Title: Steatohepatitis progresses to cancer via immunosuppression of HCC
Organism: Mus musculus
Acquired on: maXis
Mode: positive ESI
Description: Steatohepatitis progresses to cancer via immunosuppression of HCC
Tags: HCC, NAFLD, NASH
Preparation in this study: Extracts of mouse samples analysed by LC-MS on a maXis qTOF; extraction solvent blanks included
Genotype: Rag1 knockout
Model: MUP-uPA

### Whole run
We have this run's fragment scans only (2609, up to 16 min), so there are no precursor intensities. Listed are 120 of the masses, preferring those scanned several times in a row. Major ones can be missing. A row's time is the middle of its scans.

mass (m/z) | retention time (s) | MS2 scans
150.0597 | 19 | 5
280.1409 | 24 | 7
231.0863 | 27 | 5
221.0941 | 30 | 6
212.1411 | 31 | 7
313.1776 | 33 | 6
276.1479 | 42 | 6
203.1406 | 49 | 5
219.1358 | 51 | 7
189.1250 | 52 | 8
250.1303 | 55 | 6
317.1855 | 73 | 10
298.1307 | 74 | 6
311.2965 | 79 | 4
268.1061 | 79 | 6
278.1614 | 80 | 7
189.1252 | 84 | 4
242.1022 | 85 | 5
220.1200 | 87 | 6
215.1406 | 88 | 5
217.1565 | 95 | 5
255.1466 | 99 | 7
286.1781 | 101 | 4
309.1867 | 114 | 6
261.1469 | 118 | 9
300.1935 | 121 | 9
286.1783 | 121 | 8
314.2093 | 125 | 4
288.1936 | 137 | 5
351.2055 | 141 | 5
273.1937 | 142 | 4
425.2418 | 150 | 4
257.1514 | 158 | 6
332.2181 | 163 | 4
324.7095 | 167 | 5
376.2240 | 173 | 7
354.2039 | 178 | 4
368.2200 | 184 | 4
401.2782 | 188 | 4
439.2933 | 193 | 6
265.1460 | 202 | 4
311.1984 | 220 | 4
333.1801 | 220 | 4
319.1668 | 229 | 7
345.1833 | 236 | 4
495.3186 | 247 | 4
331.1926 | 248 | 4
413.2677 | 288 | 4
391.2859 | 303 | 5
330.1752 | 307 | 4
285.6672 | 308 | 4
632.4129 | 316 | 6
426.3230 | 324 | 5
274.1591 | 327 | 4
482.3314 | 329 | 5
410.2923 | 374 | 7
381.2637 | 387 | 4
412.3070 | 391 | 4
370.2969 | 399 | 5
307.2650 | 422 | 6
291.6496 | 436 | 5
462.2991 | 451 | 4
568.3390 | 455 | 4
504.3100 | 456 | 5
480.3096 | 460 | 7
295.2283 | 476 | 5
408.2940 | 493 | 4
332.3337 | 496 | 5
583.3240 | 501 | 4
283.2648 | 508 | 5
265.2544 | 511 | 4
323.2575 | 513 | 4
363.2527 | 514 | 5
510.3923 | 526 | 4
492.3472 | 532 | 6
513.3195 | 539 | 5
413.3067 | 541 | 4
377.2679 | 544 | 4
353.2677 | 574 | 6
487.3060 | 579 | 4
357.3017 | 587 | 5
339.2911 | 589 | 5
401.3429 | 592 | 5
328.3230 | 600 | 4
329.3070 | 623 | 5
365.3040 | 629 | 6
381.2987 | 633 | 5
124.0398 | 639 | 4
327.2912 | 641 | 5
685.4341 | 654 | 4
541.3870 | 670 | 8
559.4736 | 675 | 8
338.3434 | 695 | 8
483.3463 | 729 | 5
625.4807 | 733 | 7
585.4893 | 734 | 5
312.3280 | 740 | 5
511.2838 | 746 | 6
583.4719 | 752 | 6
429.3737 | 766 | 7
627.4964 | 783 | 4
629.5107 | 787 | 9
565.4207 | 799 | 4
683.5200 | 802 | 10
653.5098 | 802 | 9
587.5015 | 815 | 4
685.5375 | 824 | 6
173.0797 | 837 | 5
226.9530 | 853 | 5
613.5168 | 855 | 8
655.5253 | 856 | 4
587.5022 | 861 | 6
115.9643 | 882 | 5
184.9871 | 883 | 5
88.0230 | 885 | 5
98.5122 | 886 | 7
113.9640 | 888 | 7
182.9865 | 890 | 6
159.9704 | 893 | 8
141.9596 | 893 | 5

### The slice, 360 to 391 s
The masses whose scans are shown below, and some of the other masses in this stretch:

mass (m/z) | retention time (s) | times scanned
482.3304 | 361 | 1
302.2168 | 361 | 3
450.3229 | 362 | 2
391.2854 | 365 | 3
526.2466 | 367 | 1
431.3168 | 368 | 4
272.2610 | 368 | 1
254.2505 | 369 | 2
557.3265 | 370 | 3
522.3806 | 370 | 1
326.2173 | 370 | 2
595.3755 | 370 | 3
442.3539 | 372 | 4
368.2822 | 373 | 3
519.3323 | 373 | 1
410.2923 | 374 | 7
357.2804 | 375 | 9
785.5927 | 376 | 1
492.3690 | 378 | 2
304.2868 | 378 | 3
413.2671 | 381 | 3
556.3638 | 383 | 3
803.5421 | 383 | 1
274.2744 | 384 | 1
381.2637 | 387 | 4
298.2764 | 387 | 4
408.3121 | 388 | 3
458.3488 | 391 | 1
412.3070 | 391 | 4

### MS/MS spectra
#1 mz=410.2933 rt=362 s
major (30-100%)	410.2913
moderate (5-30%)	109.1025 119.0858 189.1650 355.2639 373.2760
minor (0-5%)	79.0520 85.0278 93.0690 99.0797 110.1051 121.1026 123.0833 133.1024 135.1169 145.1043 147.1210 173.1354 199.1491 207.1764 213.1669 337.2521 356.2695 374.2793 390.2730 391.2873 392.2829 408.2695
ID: Tentative composition C23H40NO5+.

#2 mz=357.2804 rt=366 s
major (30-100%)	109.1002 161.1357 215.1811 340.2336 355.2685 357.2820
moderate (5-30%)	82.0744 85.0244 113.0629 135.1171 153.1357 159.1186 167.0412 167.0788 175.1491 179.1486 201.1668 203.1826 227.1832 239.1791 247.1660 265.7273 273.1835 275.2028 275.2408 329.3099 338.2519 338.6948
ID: Tentative composition C24H37O2+. A better scan would help confirm this. Much of the strong signal is not assigned to this ion.

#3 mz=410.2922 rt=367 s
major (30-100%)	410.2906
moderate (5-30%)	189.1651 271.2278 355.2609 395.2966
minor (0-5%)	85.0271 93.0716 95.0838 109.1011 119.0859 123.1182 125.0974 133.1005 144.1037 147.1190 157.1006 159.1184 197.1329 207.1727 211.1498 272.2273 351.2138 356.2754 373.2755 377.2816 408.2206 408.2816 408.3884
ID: Tentative composition C23H40NO5+.
Peak assignments: m/z 85.0271 C4H5O2+; m/z 93.0716 C7H9+; m/z 109.1011 C8H13+; m/z 119.0859 C9H11+; m/z 123.1182 C9H15+; m/z 125.0974 C8H13O+; m/z 133.1005 C10H13+; m/z 144.1037 C7H14NO2+; m/z 147.1190 C11H15+; m/z 157.1006 C12H13+; m/z 159.1184 C12H15+; m/z 189.1651 C14H21+; m/z 197.1329 C15H17+; m/z 211.1498 C16H19+; m/z 271.2278 C16H31O3+; m/z 410.2906 C23H40NO5+ precursor

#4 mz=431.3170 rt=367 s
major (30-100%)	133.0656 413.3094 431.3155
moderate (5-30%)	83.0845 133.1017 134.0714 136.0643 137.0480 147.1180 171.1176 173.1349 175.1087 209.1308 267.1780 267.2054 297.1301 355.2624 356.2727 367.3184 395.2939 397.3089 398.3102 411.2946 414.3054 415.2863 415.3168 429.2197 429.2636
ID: Tentative composition C27H43O4+.
Peak assignments: m/z 83.0845 C6H11+; m/z 133.0656 C9H9O+; m/z 133.1017 C10H13+; m/z 147.1180 C11H15+; m/z 171.1176 C13H15+; m/z 173.1349 C13H17+; m/z 355.2624 C24H35O2+; m/z 395.2939 C27H39O2+; m/z 413.3094 C27H41O3+; m/z 415.2863 C26H39O4+; m/z 431.3155 C27H43O4+ precursor

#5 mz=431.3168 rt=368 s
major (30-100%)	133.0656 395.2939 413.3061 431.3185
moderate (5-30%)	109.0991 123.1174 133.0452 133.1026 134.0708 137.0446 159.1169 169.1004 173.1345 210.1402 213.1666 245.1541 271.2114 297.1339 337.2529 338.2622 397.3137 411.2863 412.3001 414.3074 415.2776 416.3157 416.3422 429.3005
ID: The ion is C27H43O4+.
Peak assignments: m/z 123.1174 C9H15+; m/z 133.0656 C9H9O+; m/z 133.1026 C10H13+; m/z 159.1169 C12H15+; m/z 169.1004 C13H13+; m/z 173.1345 C13H17+; m/z 213.1666 C16H21+; m/z 245.1541 C16H21O2+; m/z 337.2529 C24H33O+; m/z 395.2939 C27H39O2+; m/z 413.3061 C27H41O3+; m/z 431.3185 C27H43O4+ precursor

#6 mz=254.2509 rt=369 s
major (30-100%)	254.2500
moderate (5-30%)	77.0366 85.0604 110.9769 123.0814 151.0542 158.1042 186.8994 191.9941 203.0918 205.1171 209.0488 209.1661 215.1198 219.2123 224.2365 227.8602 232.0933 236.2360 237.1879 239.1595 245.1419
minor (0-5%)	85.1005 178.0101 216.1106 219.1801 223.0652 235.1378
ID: Tentative composition C16H32NO+. A better scan would help confirm this.

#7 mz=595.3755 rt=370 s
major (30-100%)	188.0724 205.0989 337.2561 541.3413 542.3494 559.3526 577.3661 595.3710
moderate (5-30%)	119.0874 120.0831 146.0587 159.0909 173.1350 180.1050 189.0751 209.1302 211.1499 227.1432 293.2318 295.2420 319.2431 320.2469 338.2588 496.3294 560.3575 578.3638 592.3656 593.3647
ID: [M+H]+ of C35H50N2O6. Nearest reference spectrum Trp-CA, CC(CCC(=O)NC(Cc1c[nH]c2ccccc12)C(=O)O)C1CCC2C3C(O)CC4CC(O)CCC4(C)C3CC(O)C12C; the fit is partial, so an isomer is as likely. Could also be Trp-bMCA (CC(CCC(=O)NC(Cc1c[nH]c2ccccc12)C(=O)O)C1CCC2C3C(O)C(O)C4CC(O)CCC4(C)C3CCC12C).
Peak assignments: m/z 119.0874 C9H11+; m/z 159.0909 C10H11N2+; m/z 188.0724 C11H10NO2+; m/z 205.0989 C11H13N2O2+; m/z 209.1302 C11H17N2O2+; m/z 211.1499 C16H19+; m/z 227.1432 C16H19O+; m/z 293.2318 C15H33O5+; m/z 320.2469 C16H34NO5+; m/z 337.2561 C24H33O+; m/z 541.3413 C35H45N2O3+; m/z 542.3494 C32H48NO6+; m/z 559.3526 C35H47N2O4+

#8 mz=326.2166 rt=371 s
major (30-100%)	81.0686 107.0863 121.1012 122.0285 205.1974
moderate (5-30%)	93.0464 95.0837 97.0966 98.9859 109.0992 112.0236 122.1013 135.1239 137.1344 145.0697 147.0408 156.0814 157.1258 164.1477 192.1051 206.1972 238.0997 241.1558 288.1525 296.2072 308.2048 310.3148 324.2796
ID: The ion is C18H32NO2S+.
Peak assignments: m/z 81.0686 C6H9+; m/z 107.0863 C8H11+; m/z 112.0236 C5H6NS+; m/z 121.1012 C9H13+; m/z 122.0285 C3H8NO2S+; m/z 137.1344 C10H17+; m/z 145.0697 C7H13OS+; m/z 156.0814 C11H10N+; m/z 205.1974 C15H25+; m/z 296.2072 C17H30NOS+; m/z 308.2048 C18H30NOS+
Chance of each structure for C18H31NO2S [M+H]+: CC(C)=CCCC(C)=CCCC(C)=CCNC(CS)C(=O)O, p=38%; S-farnesylcysteine, CC(C)=CCCC(C)=CCCC(C)=CCSCC(N)C(=O)O, p=25%; none of these, p=37%

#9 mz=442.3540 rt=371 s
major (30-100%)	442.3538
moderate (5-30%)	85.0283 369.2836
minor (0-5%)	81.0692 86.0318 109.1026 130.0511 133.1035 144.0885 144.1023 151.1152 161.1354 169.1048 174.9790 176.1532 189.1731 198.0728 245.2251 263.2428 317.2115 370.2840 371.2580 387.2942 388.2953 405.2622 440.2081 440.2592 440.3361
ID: CAR 18:1;O, C25H47NO5, [M+H]+; acylcarnitine by its class-specific fragments.
Peak assignments: m/z 81.0692 C6H9+; m/z 85.0283 C4H5O2+; m/z 109.1026 C8H13+; m/z 130.0511 C5H8NO3+; m/z 133.1035 C10H13+; m/z 144.1023 C7H14NO2+; m/z 442.3538 C25H48NO5+ precursor

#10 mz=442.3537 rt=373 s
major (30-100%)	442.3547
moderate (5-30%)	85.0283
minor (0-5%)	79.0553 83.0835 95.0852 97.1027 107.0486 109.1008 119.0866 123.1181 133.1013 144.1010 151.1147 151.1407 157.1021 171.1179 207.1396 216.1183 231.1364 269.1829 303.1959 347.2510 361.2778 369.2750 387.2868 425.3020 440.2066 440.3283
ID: acylcarnitine; CAR 18:1;O; C25H47NO5; [M+H]+.
Peak assignments: m/z 79.0553 C6H7+; m/z 85.0283 C4H5O2+; m/z 95.0852 C7H11+; m/z 97.1027 C7H13+; m/z 107.0486 C7H7O+; m/z 109.1008 C8H13+; m/z 119.0866 C9H11+; m/z 123.1181 C9H15+; m/z 133.1013 C10H13+; m/z 144.1010 C7H14NO2+; m/z 157.1021 C12H13+; m/z 171.1179 C13H15+; m/z 207.1396 C13H19O2+; m/z 361.2778 C23H37O3+; m/z 442.3547 C25H48NO5+ precursor

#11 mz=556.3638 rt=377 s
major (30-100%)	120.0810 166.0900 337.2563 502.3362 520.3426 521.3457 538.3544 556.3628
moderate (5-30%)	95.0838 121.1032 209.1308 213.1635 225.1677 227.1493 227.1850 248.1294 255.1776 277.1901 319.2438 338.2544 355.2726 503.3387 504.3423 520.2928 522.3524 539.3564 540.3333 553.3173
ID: Phe-CA, CC(CCC(=O)NC(Cc1ccccc1)C(=O)O)C1CCC2C3C(O)CC4CC(O)CCC4(C)C3CC(O)C12C or a close isomer (C33H49NO6, [M+H]+).
Peak assignments: m/z 120.0810 C8H10N+; m/z 121.1032 C9H13+; m/z 213.1635 C16H21+; m/z 225.1677 C17H21+; m/z 248.1294 C14H18NO3+; m/z 255.1776 C18H23O+; m/z 319.2438 C24H31+; m/z 338.2544 C16H36NO6+; m/z 502.3362 C33H44NO3+; m/z 520.3426 C33H46NO4+; m/z 538.3544 C33H48NO5+; m/z 540.3333 C32H46NO6+; m/z 556.3628 C33H50NO6+ precursor
Chance of each structure for C33H49NO6 [M+H]+: Phe-CA, CC(CCC(=O)NC(Cc1ccccc1)C(=O)O)C1CCC2C3C(O)CC4CC(O)CCC4(C)C3CC(O)C12C, p=42%; none of these, p=58%

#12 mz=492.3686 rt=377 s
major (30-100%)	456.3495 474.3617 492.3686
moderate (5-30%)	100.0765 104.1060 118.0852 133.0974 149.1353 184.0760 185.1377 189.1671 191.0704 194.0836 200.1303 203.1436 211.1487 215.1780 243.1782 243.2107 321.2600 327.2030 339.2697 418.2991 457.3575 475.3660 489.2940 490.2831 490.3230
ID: The ion is C29H50NO5+.
Peak assignments: m/z 100.0765 C5H10NO+; m/z 104.1060 C5H14NO+; m/z 118.0852 C5H12NO2+; m/z 184.0760 C12H10NO+; m/z 189.1671 C14H21+; m/z 191.0704 C11H11O3+; m/z 194.0836 C10H12NO3+; m/z 200.1303 C10H18NO3+; m/z 203.1436 C14H19O+; m/z 211.1487 C16H19+; m/z 243.1782 C17H23O+; m/z 243.2107 C18H27+; m/z 418.2991 C25H40NO4+; m/z 456.3495 C29H46NO3+; m/z 474.3617 C29H48NO4+; m/z 492.3686 C29H50NO5+ precursor
Chance of each structure for C29H49NO5 [M+H]+: CCC(NC(=O)CCC(C)C1CCC2C3C(O)CC4CC(O)CCC4(C)C3CCC12C)C(=O)OC, p=10%; CC(CCC(=O)NCCCCC(=O)O)C1CCC2C3CCC4CC(O)CCC4(C)C3CC(O)C12C (in silico), p=4%; COC(=O)C(C)CNC(=O)CCC(C)C1CCC2C3C(O)CC4CC(O)CCC4(C)C3CCC12C, p=4%; CCOC(=O)CCNC(=O)CCC(C)C1CCC2C3C(O)CC4CC(O)CCC4(C)C3CCC12C, p=4%; none of these, p=78%

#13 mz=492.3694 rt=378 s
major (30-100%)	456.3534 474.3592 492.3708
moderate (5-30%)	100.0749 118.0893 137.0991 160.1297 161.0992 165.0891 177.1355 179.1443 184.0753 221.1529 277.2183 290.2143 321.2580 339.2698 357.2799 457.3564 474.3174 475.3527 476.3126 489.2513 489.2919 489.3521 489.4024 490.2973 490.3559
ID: The ion is C29H50NO5+.
Peak assignments: m/z 100.0749 C5H10NO+; m/z 179.1443 C12H19O+; m/z 184.0753 C12H10NO+; m/z 221.1529 C14H21O2+; m/z 277.2183 C18H29O2+; m/z 290.2143 C18H28NO2+; m/z 357.2799 C24H37O2+; m/z 456.3534 C29H46NO3+; m/z 474.3592 C29H48NO4+; m/z 492.3708 C29H50NO5+ precursor
Chance of each structure for C29H49NO5 [M+H]+: COC(=O)C(C)CNC(=O)CCC(C)C1CCC2C3C(O)CC4CC(O)CCC4(C)C3CCC12C, p=9%; CC(CCC(=O)NCCC(C)C1CCC2C3CCC4CC(O)CCC4(C)C3CC(O)C12C)C(=O)O, p=5%; CCOC(=O)CCNC(=O)CCC(C)C1CCC2C3C(O)CC4CC(O)CCC4(C)C3CCC12C, p=5%; CC(CCC(=O)NCCCCC(=O)O)C1CCC2C3CCC4CC(O)CCC4(C)C3CC(O)C12C (in silico), p=3%; CC(CCC(=O)NCCCCC(=O)O)C1CCC2C3CC(O)C4CC(O)CCC4(C)C3CCC12C (in silico), p=3%; none of these, p=75%

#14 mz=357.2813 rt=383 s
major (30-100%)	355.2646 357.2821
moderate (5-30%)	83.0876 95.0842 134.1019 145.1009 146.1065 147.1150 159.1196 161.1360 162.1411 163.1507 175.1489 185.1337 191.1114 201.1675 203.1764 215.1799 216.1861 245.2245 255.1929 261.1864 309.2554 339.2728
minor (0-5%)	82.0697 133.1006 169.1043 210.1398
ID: Tentative composition C24H37O2+.

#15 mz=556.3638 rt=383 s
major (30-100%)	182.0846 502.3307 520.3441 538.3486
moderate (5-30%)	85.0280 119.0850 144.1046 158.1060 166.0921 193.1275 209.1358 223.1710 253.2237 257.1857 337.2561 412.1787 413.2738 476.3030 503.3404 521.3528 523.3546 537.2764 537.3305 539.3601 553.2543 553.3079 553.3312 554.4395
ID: Tentative composition C33H50NO6+. A better scan would help confirm this.
Peak assignments: m/z 85.0280 C4H5O2+; m/z 119.0850 C9H11+; m/z 144.1046 C7H14NO2+; m/z 209.1358 C16H17+; m/z 223.1710 C14H23O2+; m/z 337.2561 C24H33O+; m/z 413.2738 C26H37O4+; m/z 476.3030 C27H42NO6+; m/z 502.3307 C33H44NO3+; m/z 503.3404 C30H47O6+; m/z 520.3441 C33H46NO4+
Chance of each structure for C33H49NO6 [M+H]+: Phe-CA, CC(CCC(=O)NC(Cc1ccccc1)C(=O)O)C1CCC2C3C(O)CC4CC(O)CCC4(C)C3CC(O)C12C, p=5%; CCOC(=O)c1ccc(NC(=O)CCC(C)C2CCC3C4C(O)CC5CC(O)CCC5(C)C4CC(O)C23C)cc1, p=5%; CCOC(=O)c1cccc(NC(=O)CCC(C)C2CCC3C4C(O)CC5CC(O)CCC5(C)C4CC(O)C23C)c1, p=4%; COC(=O)C(NC(=O)CCC(C)C1CCC2C3C(O)CC4CC(O)CCC4(C)C3CC(O)C12C)c1ccccc1, p=3%; none of these, p=83%

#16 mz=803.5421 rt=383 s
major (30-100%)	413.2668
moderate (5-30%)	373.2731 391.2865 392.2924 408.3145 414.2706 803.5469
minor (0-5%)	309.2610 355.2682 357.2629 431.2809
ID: The ion is C48H76NaO8+. Likely class: Steroids and steroid derivatives.
Peak assignments: m/z 309.2610 C23H33+; m/z 355.2682 C24H35O2+; m/z 803.5469 C48H76NaO8+ precursor

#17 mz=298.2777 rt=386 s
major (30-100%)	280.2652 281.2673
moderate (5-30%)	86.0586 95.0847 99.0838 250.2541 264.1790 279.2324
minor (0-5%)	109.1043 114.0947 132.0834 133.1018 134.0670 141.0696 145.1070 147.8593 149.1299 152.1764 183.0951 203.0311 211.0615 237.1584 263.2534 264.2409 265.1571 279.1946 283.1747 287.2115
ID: Tentative composition C18H36NO2+.
Peak assignments: m/z 86.0586 C4H8NO+; m/z 95.0847 C7H11+; m/z 133.1018 C10H13+; m/z 250.2541 C17H32N+; m/z 280.2652 C18H34NO+

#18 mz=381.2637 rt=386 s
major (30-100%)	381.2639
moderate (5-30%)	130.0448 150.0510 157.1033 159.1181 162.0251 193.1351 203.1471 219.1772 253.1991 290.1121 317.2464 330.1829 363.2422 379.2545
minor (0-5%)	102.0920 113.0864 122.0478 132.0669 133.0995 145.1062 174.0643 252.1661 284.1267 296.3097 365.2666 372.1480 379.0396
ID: Tentative composition C22H37O5+. A better scan would help confirm this.

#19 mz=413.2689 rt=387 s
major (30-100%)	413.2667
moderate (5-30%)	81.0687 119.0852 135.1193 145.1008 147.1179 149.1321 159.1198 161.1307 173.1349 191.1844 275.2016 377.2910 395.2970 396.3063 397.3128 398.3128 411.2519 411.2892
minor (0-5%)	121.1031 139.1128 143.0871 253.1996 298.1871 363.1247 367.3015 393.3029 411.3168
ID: Tentative composition C24H38NaO4+. A better scan would help confirm this.

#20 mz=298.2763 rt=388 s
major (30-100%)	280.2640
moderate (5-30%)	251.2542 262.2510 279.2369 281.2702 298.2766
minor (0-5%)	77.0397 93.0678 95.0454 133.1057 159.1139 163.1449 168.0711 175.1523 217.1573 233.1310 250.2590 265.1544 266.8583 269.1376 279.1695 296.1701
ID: C18H36NO2+; most likely C18H35NO2 as [M+H]+. No structure assigned. A better scan would help confirm this.
Peak assignments: m/z 280.2640 C18H34NO+; m/z 298.2766 C18H36NO2+ precursor

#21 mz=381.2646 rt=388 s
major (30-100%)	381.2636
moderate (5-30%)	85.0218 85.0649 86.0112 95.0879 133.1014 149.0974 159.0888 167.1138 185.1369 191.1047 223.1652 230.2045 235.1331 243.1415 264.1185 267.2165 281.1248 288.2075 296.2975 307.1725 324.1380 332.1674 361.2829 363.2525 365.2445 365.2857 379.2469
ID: Tentative composition C22H37O5+.

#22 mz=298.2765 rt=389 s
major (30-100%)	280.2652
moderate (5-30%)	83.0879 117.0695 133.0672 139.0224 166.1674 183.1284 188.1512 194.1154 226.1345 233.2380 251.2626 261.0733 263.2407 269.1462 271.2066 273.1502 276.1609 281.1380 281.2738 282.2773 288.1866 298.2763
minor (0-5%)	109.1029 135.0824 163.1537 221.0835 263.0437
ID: Tentative composition C18H36NO2+.
Peak assignments: m/z 83.0879 C6H11+; m/z 109.1029 C8H13+; m/z 117.0695 C9H9+; m/z 135.0824 C9H11O+; m/z 263.2407 C18H31O+; m/z 280.2652 C18H34NO+; m/z 298.2763 C18H36NO2+ precursor

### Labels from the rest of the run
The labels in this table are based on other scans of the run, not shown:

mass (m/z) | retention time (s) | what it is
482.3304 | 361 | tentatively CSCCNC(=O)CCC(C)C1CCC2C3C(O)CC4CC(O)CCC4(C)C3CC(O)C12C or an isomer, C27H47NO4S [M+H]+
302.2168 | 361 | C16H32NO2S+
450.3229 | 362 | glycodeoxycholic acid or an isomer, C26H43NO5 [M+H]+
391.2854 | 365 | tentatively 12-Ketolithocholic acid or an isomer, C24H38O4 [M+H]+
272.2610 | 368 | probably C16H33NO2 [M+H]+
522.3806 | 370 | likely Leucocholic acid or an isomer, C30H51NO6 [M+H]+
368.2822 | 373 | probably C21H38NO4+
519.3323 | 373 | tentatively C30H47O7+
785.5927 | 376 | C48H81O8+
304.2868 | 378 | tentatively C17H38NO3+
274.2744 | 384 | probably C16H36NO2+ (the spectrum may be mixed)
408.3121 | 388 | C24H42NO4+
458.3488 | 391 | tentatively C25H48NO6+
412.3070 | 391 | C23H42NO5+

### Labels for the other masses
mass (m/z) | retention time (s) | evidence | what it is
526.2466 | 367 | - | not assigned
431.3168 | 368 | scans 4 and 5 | tentatively C27H43O4+
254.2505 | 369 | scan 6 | tentatively C16H32NO+
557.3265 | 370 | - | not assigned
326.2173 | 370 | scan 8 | C18H32NO2S+
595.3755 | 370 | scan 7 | tentatively Trp-CA or an isomer, C35H50N2O6 [M+H]+
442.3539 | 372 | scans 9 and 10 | CAR 18:1;O, C25H47NO5 [M+H]+
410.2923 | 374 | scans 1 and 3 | tentatively C23H40NO5+
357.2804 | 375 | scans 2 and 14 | tentatively C24H37O2+ (the spectrum may be mixed)
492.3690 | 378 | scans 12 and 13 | C29H50NO5+
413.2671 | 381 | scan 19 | tentatively C24H38NaO4+
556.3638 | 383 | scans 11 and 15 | Phe-CA or an isomer, C33H49NO6 [M+H]+
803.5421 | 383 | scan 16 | C48H76NaO8+
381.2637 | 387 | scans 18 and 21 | tentatively C22H37O5+
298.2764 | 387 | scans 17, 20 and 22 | probably C18H35NO2 [M+H]+